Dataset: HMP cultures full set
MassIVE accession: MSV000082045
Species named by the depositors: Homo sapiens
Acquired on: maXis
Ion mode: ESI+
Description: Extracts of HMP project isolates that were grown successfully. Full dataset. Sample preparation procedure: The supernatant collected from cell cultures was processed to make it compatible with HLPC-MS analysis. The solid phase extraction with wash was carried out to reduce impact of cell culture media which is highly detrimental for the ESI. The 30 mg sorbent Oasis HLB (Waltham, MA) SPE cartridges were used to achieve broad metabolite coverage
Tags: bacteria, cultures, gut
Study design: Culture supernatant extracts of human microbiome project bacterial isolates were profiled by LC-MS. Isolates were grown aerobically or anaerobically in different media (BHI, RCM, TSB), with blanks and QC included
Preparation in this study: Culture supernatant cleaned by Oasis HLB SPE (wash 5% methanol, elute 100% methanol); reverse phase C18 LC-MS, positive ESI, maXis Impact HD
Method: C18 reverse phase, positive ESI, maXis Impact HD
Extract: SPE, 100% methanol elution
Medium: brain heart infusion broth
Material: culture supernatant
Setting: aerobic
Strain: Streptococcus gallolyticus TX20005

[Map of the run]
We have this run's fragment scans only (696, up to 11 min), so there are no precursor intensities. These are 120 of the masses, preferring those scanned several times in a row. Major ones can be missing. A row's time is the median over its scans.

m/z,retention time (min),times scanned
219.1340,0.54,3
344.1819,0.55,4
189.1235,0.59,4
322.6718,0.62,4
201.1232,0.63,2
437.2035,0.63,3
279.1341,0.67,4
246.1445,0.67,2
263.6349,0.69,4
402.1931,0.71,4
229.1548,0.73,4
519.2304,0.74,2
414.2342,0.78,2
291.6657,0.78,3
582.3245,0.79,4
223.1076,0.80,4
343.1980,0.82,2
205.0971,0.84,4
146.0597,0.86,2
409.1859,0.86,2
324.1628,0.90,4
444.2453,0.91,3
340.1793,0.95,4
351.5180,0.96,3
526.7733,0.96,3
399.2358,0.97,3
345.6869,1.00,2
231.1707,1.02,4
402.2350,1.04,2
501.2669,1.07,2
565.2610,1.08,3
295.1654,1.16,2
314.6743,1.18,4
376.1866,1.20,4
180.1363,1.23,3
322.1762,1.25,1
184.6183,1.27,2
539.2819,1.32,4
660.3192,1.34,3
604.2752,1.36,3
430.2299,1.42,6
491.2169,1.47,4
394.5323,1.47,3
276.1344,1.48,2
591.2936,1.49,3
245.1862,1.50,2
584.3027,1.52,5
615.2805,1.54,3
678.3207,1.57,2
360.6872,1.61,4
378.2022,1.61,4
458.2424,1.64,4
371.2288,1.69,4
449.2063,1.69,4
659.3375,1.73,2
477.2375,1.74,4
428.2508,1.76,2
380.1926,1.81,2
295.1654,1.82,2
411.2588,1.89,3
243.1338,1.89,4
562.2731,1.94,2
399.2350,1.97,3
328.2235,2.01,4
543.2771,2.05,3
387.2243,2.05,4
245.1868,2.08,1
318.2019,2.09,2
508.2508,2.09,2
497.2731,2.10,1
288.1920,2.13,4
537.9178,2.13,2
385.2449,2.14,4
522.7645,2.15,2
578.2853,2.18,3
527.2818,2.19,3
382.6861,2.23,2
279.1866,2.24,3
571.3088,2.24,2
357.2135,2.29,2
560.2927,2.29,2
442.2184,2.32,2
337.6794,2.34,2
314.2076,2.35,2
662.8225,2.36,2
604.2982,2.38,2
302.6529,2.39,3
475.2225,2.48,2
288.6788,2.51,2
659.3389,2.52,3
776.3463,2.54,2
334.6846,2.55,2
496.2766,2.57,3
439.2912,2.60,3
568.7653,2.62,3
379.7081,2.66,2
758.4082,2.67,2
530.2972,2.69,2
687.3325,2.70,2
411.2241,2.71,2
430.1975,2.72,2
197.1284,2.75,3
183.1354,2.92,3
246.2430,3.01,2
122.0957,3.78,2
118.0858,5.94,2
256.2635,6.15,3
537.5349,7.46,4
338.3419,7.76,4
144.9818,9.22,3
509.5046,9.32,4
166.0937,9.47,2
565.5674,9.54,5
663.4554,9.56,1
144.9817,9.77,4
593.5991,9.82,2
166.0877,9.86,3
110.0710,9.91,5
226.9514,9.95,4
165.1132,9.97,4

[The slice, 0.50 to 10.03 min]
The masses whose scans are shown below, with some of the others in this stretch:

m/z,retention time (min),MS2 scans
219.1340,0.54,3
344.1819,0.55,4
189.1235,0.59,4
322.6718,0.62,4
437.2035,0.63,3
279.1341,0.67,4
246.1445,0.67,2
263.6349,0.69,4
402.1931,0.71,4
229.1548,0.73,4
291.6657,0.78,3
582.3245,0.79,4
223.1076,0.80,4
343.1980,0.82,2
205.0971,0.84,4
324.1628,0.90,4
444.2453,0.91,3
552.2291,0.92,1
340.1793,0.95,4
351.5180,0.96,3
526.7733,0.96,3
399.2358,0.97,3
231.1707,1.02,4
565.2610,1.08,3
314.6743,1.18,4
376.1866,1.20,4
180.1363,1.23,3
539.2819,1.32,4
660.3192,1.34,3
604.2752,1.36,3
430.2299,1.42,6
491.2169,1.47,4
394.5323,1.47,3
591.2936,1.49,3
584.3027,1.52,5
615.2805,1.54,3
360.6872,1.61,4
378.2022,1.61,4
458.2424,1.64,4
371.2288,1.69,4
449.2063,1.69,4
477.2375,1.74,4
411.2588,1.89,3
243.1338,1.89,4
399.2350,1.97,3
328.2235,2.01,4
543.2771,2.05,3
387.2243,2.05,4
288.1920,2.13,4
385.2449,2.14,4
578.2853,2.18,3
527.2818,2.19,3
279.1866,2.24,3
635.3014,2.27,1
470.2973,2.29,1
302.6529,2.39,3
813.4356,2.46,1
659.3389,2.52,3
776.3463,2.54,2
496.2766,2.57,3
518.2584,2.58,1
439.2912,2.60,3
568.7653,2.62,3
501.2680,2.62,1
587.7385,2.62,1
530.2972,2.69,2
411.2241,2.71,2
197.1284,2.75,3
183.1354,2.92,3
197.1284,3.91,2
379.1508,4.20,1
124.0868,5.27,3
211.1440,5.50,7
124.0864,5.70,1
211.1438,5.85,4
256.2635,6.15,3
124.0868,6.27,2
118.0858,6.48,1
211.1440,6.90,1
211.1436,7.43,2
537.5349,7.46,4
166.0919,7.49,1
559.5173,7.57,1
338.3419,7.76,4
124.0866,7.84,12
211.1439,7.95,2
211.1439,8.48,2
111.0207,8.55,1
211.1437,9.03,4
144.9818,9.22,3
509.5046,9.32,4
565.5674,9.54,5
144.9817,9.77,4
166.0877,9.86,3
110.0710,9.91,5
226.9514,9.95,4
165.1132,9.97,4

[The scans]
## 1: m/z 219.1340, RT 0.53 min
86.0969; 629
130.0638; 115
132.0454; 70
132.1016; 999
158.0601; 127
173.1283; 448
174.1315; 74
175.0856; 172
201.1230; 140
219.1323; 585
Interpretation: Likely formula C9H18N2O4 ([M+H]+, ion C9H19N2O4+). Class: Carboxylic acids and derivatives.
Peaks:
219.1323 C9H19N2O4+ precursor
201.1230 C9H17N2O3+ (H2O lost)
173.1283 C8H17N2O2+ (CH2O2 lost)
132.1016 C6H14NO2+ (C3H5NO2 lost)
130.0638 C9H8N+
86.0969 C5H12N+ (C4H7NO4 lost)

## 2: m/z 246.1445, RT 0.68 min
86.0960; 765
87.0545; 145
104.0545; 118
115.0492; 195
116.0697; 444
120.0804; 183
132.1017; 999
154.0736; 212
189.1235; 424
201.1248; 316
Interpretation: Likely formula C10H19N3O4 ([M+H]+, ion C10H20N3O4+).
Possible structures for C10H19N3O4 [M+H]+ (probability):
Gly-Gly-Leu, CC(C)CC(NC(=O)CNC(=O)CN)C(=O)O (0.15)
Gly-Gly-Ile, CCC(C)C(NC(=O)CNC(=O)CN)C(=O)O (0.04)
none of these (0.81)
Peaks:
189.1235 C8H17N2O3+ (C2H3NO lost)
154.0736 C7H10N2O2+•
132.1017 C6H14NO2+ (C4H6N2O2 lost)
120.0804 C8H10N+
116.0697 C5H10NO2+ (C5H10N2O2 lost)
115.0492 C4H7N2O2+ (C6H13NO2 lost)
87.0545 C3H7N2O+ (C7H13NO3 lost)
86.0960 C5H12N+ (C5H8N2O4 lost)

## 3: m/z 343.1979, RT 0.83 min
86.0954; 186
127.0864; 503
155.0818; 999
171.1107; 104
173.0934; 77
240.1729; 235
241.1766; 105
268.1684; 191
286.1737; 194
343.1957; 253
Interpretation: Likely formula C15H26N4O5 ([M+H]+, ion C15H27N4O5+).
Possible structures for C15H26N4O5 [M+H]+ (probability):
CC(C)CC(NC(=O)C1CCCN1C(=O)CN)C(=O)NCC(=O)O (in silico) (0.11)
none of these (0.89)
Peaks:
343.1957 C15H27N4O5+ precursor
286.1737 C13H24N3O4+ (C2H3NO lost)
155.0818 C7H11N2O2+ (C8H16N2O3 lost)
127.0864 C6H11N2O+
86.0954 C5H12N+

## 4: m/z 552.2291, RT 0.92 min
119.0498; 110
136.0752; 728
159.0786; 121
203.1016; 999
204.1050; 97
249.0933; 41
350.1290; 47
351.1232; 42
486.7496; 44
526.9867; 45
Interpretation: Likely formula C24H33N5O10 ([M+H]+, ion C24H34N5O10+). Class: Polypeptides.
Possible structures for C24H33N5O10 [M+H]+ (probability):
CC(NC(=O)C(N)CC(=O)O)C(=O)NC(Cc1ccc(O)cc1)C(=O)N1CCCC1C(=O)NC(CO)C(=O)O (0.54)
none of these (0.46)
Peaks:
351.1232 C21H19O5+
350.1290 C11H20N5O8+
203.1016 C8H15N2O4+
159.0786 C9H9N3+•
136.0752 C8H10NO+
119.0498 C8H7O+

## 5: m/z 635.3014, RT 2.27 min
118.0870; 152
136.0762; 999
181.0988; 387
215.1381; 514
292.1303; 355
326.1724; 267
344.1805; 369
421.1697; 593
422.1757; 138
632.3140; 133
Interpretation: Likely formula C29H42N6O10 ([M+H]+, ion C29H43N6O10+). Class: Carboxylic acids and derivatives. A better scan would help confirm this.
Possible structures for C29H42N6O10 [M+H]+ (probability):
CC(C)C(NC(=O)C1CCCN1C(=O)C(CCC(=O)O)NC(=O)C(CCC(N)=O)NC(=O)C(N)Cc1ccc(O)cc1)C(=O)O (in silico) (0.19)
none of these (0.81)
Peaks:
344.1805 C15H26N3O6+
215.1381 C10H19N2O3+
136.0762 C8H10NO+
118.0870 C5H12NO2+

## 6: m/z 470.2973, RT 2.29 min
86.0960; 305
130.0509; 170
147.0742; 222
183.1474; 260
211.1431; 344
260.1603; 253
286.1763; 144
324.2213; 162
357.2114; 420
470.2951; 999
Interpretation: Best ion formula, uncertain: C22H40N5O6+.
Peaks:
470.2951 C22H40N5O6+ precursor
357.2114 C16H29N4O5+ (C6H11NO lost)
324.2213 C12H30N5O5+ (C10H10O lost)
286.1763 C13H24N3O4+ (C9H16N2O2 lost)
260.1603 C11H22N3O4+
211.1431 C11H19N2O2+
86.0960 C5H12N+

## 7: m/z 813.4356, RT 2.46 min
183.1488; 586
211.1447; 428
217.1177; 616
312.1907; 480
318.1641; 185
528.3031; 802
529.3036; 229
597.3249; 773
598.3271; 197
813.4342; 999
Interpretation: Likely formula C36H60N8O13 ([M+H]+, ion C36H61N8O13+).
Peaks:
813.4342 C36H61N8O13+ precursor
211.1447 C11H19N2O2+
183.1488 C10H19N2O+

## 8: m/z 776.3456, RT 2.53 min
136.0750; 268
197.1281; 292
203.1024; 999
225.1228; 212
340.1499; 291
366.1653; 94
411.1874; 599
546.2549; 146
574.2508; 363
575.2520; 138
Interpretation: Likely formula C35H49N7O13 ([M+H]+, ion C35H50N7O13+). Class: Polypeptides.
Possible structures for C35H49N7O13 [M+H]+ (probability):
CC(C)CC(NC(=O)C1CCC(=O)N1)C(=O)NC(CC(=O)O)C(=O)NC(C)C(=O)NC(Cc1ccc(O)cc1)C(=O)N1CCCC1C(=O)NC(CO)C(=O)O (in silico) (0.10)
none of these (0.90)
Peaks:
225.1228 C11H17N2O3+
197.1281 C10H17N2O2+
136.0750 C8H10NO+

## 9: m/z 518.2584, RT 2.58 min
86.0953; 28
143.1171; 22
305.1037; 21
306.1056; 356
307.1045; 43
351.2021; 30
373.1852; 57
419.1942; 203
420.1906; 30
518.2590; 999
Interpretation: Likely formula C23H37N5O7 ([M+Na]+, ion C23H37N5NaO7+). Class: Polypeptides. This ion alone may not settle the call.
Peaks:
518.2590 C23H37N5NaO7+ precursor
419.1942 C20H27N4O6+
305.1037 C8H18N4NaO7+
143.1171 C7H15N2O+
86.0953 C5H12N+

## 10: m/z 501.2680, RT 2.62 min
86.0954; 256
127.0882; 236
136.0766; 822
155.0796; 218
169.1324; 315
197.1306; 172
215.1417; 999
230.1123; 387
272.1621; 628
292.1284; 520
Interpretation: The ion is C24H38N4NaO6+. This ion alone may not settle the call.
Peaks:
230.1123 C9H16N3O4+
215.1417 C15H19O+
169.1324 C9H17N2O+
155.0796 C5H12N2NaO2+
86.0954 C5H12N+

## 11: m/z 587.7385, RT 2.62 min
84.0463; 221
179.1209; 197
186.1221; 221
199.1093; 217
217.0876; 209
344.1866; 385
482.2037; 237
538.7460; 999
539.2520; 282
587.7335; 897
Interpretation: Not annotated.

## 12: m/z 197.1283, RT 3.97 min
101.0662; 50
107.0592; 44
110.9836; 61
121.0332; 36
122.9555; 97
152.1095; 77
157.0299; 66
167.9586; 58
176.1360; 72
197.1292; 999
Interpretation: Likely formula C10H16N2O2 ([M+H]+, ion C10H17N2O2+).

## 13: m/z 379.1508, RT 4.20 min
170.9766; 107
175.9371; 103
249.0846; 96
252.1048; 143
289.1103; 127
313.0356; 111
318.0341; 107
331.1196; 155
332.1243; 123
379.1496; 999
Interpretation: Best ion formula, uncertain: C21H24NaO5+. A better scan would help confirm this.

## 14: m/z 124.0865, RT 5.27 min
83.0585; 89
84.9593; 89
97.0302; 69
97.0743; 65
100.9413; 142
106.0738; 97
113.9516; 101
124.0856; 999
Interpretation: Best ion formula, uncertain: C6H10N3+. A better scan would help confirm this.

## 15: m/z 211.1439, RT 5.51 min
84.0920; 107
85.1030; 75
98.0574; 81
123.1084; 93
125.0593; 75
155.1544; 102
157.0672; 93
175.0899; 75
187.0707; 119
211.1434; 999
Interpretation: Likely formula C11H18N2O2 ([M+H]+, ion C11H19N2O2+).

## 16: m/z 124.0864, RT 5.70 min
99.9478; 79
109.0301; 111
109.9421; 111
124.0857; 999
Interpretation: Best ion formula, uncertain: C6H10N3+.

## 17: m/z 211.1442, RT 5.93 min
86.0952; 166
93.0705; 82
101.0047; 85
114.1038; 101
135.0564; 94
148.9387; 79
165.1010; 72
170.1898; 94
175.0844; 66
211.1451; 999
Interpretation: Likely formula C11H18N2O2 ([M+H]+, ion C11H19N2O2+).

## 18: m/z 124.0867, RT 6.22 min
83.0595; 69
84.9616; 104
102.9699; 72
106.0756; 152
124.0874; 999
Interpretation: Best ion formula, uncertain: C6H10N3+.

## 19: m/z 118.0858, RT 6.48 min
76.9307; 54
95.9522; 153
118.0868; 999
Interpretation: Best ion formula, uncertain: C5H12NO2+. A better scan would help confirm this.

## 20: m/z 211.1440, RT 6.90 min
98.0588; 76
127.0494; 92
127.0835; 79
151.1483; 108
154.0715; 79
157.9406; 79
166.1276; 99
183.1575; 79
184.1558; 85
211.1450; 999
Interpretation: Likely formula C11H18N2O2 ([M+H]+, ion C11H19N2O2+).

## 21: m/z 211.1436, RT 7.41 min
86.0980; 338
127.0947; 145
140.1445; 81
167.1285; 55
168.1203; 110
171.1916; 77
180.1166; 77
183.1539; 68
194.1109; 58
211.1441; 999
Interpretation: Best ion formula, uncertain: C11H19N2O2+.

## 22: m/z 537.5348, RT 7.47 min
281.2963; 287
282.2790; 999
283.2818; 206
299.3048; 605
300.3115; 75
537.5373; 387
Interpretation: Tentatively N-[2-(hexadecanoylamino)ethyl]hexadecanamide, CCCCCCCCCCCCCCCC(=O)NCCNC(=O)CCCCCCCCCCCCCCC or a related isomer (C34H68N2O2, [M+H]+).
Peaks:
537.5373 C34H69N2O2+ precursor
299.3048 C18H39N2O+
282.2790 C18H36NO+
281.2963 C18H37N2+

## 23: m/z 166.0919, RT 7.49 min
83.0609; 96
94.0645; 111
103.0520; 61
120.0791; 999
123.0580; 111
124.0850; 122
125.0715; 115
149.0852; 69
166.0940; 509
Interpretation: No annotation.

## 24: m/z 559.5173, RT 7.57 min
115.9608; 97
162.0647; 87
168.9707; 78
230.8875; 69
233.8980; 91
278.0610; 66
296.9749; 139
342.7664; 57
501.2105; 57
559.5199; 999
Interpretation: Best ion formula, uncertain: C34H68N2NaO2+. This ion alone may not settle the call.

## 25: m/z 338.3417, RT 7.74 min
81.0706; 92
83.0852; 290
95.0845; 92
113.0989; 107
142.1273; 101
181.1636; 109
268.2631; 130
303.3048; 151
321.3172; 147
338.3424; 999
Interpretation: The ion is C22H44NO+.

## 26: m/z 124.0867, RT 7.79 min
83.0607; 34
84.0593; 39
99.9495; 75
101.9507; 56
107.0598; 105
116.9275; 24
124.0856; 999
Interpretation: The ion is C6H10N3+.

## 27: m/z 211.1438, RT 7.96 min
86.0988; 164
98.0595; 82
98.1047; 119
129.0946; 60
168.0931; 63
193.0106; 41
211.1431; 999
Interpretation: Best ion formula, uncertain: C11H19N2O2+.

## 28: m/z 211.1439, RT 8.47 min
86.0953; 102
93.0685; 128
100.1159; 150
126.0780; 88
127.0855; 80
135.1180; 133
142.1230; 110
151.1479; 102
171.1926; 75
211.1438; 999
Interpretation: Best ion formula, uncertain: C11H19N2O2+.
Possible structures for C11H18N2O2 [M+H]+ (probability):
1-adamantyl N-aminocarbamate, NNC(=O)OC12CC3CC(CC(C3)C1)C2 (0.20)
none of these (0.80)
Peaks:
211.1438 C11H19N2O2+ precursor
142.1230 C8H16NO+ (C3H3NO lost)
127.0855 C6H11N2O+ (C5H8O lost)
93.0685 C7H9+ (C4H10N2O2 lost)
86.0953 C5H12N+ (C6H7NO2 lost)

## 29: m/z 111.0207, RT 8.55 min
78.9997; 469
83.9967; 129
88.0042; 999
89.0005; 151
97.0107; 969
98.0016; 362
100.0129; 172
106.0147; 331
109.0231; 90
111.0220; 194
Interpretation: Best ion formula, uncertain: C2H8O3P+. A better scan would help confirm this. Some main peaks are unassigned, so the spectrum may be mixed.

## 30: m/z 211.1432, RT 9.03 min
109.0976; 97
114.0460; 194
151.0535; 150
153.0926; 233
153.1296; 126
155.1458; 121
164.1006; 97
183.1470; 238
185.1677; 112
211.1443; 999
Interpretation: The ion is C11H19N2O2+. A better scan would help confirm this.

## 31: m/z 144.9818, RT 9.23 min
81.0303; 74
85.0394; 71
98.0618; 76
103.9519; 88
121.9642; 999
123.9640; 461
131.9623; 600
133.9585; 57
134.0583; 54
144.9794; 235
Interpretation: Reads as inorganic or metal-containing ion.

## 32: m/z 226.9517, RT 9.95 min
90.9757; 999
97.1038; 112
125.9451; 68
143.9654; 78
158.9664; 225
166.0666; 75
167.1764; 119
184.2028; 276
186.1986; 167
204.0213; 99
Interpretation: Reads as salt cluster ion. A better scan would help confirm this.

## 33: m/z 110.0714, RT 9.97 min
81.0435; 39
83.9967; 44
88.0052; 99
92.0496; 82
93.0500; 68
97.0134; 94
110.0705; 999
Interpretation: Best ion formula, uncertain: C5H8N3+. A better scan would help confirm this.

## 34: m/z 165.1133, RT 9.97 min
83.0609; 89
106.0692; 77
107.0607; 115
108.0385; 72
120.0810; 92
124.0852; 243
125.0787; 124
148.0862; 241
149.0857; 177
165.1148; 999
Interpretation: Mass differences fit NH3 to 148.0862. Small ions: 120.0810 C8H10N+, 83.0609 C4H7N2+.

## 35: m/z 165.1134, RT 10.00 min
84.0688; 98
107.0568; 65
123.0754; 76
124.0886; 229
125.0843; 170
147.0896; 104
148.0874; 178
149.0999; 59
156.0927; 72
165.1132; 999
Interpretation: Best ion formula, uncertain: C8H13N4+. A better scan would help confirm this.

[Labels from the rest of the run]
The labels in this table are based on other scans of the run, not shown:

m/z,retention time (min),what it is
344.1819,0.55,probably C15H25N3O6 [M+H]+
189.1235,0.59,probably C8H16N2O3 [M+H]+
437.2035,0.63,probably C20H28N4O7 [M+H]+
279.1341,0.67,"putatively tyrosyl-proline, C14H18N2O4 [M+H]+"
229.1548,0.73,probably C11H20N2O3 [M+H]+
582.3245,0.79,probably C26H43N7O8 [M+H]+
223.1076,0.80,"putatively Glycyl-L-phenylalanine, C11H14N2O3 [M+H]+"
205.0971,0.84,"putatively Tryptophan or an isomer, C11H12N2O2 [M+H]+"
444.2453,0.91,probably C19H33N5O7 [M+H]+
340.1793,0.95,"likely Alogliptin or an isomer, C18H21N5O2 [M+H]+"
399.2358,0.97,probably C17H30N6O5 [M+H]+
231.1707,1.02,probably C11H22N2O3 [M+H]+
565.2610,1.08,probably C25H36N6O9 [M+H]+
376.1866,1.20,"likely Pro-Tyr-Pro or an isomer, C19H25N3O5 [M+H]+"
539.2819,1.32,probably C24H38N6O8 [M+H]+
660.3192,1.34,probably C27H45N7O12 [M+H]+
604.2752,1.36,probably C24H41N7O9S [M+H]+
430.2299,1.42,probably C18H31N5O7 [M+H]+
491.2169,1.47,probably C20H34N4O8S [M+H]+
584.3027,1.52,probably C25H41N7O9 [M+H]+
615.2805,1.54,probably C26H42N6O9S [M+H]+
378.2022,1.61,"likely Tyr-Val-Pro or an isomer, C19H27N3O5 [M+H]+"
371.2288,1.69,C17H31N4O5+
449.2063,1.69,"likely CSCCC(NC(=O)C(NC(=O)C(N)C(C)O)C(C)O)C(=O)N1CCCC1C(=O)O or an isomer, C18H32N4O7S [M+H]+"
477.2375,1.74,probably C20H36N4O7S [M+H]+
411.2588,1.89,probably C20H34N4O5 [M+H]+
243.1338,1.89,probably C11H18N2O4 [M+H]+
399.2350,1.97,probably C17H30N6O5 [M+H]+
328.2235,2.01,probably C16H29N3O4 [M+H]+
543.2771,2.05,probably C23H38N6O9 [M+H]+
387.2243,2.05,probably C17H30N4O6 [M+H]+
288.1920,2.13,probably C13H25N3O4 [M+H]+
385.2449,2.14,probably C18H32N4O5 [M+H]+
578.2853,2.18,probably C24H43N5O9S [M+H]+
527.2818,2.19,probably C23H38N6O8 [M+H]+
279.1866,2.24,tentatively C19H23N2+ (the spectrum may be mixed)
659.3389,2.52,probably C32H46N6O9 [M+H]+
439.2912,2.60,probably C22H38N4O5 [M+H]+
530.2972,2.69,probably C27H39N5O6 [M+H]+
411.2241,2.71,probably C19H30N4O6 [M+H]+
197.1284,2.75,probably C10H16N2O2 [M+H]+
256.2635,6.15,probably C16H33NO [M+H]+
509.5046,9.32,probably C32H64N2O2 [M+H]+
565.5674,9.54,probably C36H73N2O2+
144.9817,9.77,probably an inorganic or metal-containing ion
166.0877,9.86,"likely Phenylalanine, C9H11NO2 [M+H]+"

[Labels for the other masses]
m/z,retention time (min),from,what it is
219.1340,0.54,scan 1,probably C9H18N2O4 [M+H]+
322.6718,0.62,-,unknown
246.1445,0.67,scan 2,probably C10H19N3O4 [M+H]+
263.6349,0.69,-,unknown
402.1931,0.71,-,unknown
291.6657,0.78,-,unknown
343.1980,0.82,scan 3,probably C15H26N4O5 [M+H]+
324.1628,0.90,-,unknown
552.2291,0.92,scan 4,probably C24H33N5O10 [M+H]+
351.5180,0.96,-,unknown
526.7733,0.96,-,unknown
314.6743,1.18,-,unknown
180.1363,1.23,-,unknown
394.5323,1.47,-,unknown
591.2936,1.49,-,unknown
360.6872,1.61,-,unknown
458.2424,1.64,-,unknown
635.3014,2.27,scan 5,probably C29H42N6O10 [M+H]+
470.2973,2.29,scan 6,tentatively C22H40N5O6+
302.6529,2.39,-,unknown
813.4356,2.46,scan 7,probably C36H60N8O13 [M+H]+
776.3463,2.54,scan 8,probably C35H49N7O13 [M+H]+
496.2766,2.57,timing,probably [M+H]+ of the molecule that gives 518.2584 (C23H37N5O7)
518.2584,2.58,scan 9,probably C23H37N5O7 [M+Na]+
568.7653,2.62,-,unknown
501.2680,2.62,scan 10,probably C24H38N4NaO6+
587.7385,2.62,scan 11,unknown
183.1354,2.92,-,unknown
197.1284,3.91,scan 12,probably C10H16N2O2 [M+H]+
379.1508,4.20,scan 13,tentatively C21H24NaO5+
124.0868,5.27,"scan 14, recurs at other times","tentatively C6H10N3+ (perhaps background, or a peak's tail)"
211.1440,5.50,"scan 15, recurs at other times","probably C11H18N2O2 [M+H]+ (perhaps background, or a peak's tail)"
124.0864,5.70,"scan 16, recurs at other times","tentatively C6H10N3+ (perhaps background, or a peak's tail)"
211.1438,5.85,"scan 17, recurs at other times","probably C11H18N2O2 [M+H]+ (perhaps background, or a peak's tail)"
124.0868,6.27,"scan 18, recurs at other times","tentatively C6H10N3+ (perhaps background, or a peak's tail)"
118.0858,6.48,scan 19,tentatively C5H12NO2+
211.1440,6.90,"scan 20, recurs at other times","probably C11H18N2O2 [M+H]+ (perhaps background, or a peak's tail)"
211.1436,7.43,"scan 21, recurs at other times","tentatively C11H19N2O2+ (perhaps background, or a peak's tail)"
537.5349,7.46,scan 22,"tentatively N-[2-(hexadecanoylamino)ethyl]hexadecanamide or an isomer, C34H68N2O2 [M+H]+, usually a lab contaminant"
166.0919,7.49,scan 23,unknown
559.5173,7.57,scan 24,tentatively C34H68N2NaO2+
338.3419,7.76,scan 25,probably C22H44NO+
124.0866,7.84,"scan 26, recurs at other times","probably C6H10N3+ (perhaps background, or a peak's tail)"
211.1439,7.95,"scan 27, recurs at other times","tentatively C11H19N2O2+ (perhaps background, or a peak's tail)"
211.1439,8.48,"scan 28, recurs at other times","tentatively C11H19N2O2+ (perhaps background, or a peak's tail)"
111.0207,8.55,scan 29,tentatively C2H8O3P+ (the spectrum may be mixed)
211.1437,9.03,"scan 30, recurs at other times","probably C11H19N2O2+ (perhaps background, or a peak's tail)"
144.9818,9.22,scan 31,probably an inorganic or metal-containing ion
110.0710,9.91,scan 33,tentatively C5H8N3+
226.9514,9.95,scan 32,probably a salt cluster ion
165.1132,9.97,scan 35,tentatively C8H13N4+

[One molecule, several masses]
- At 2.58 min, 2 masses probably come from one molecule, C23H37N5O7: 518.2584 [M+Na]+ and 496.2766 [M+H]+.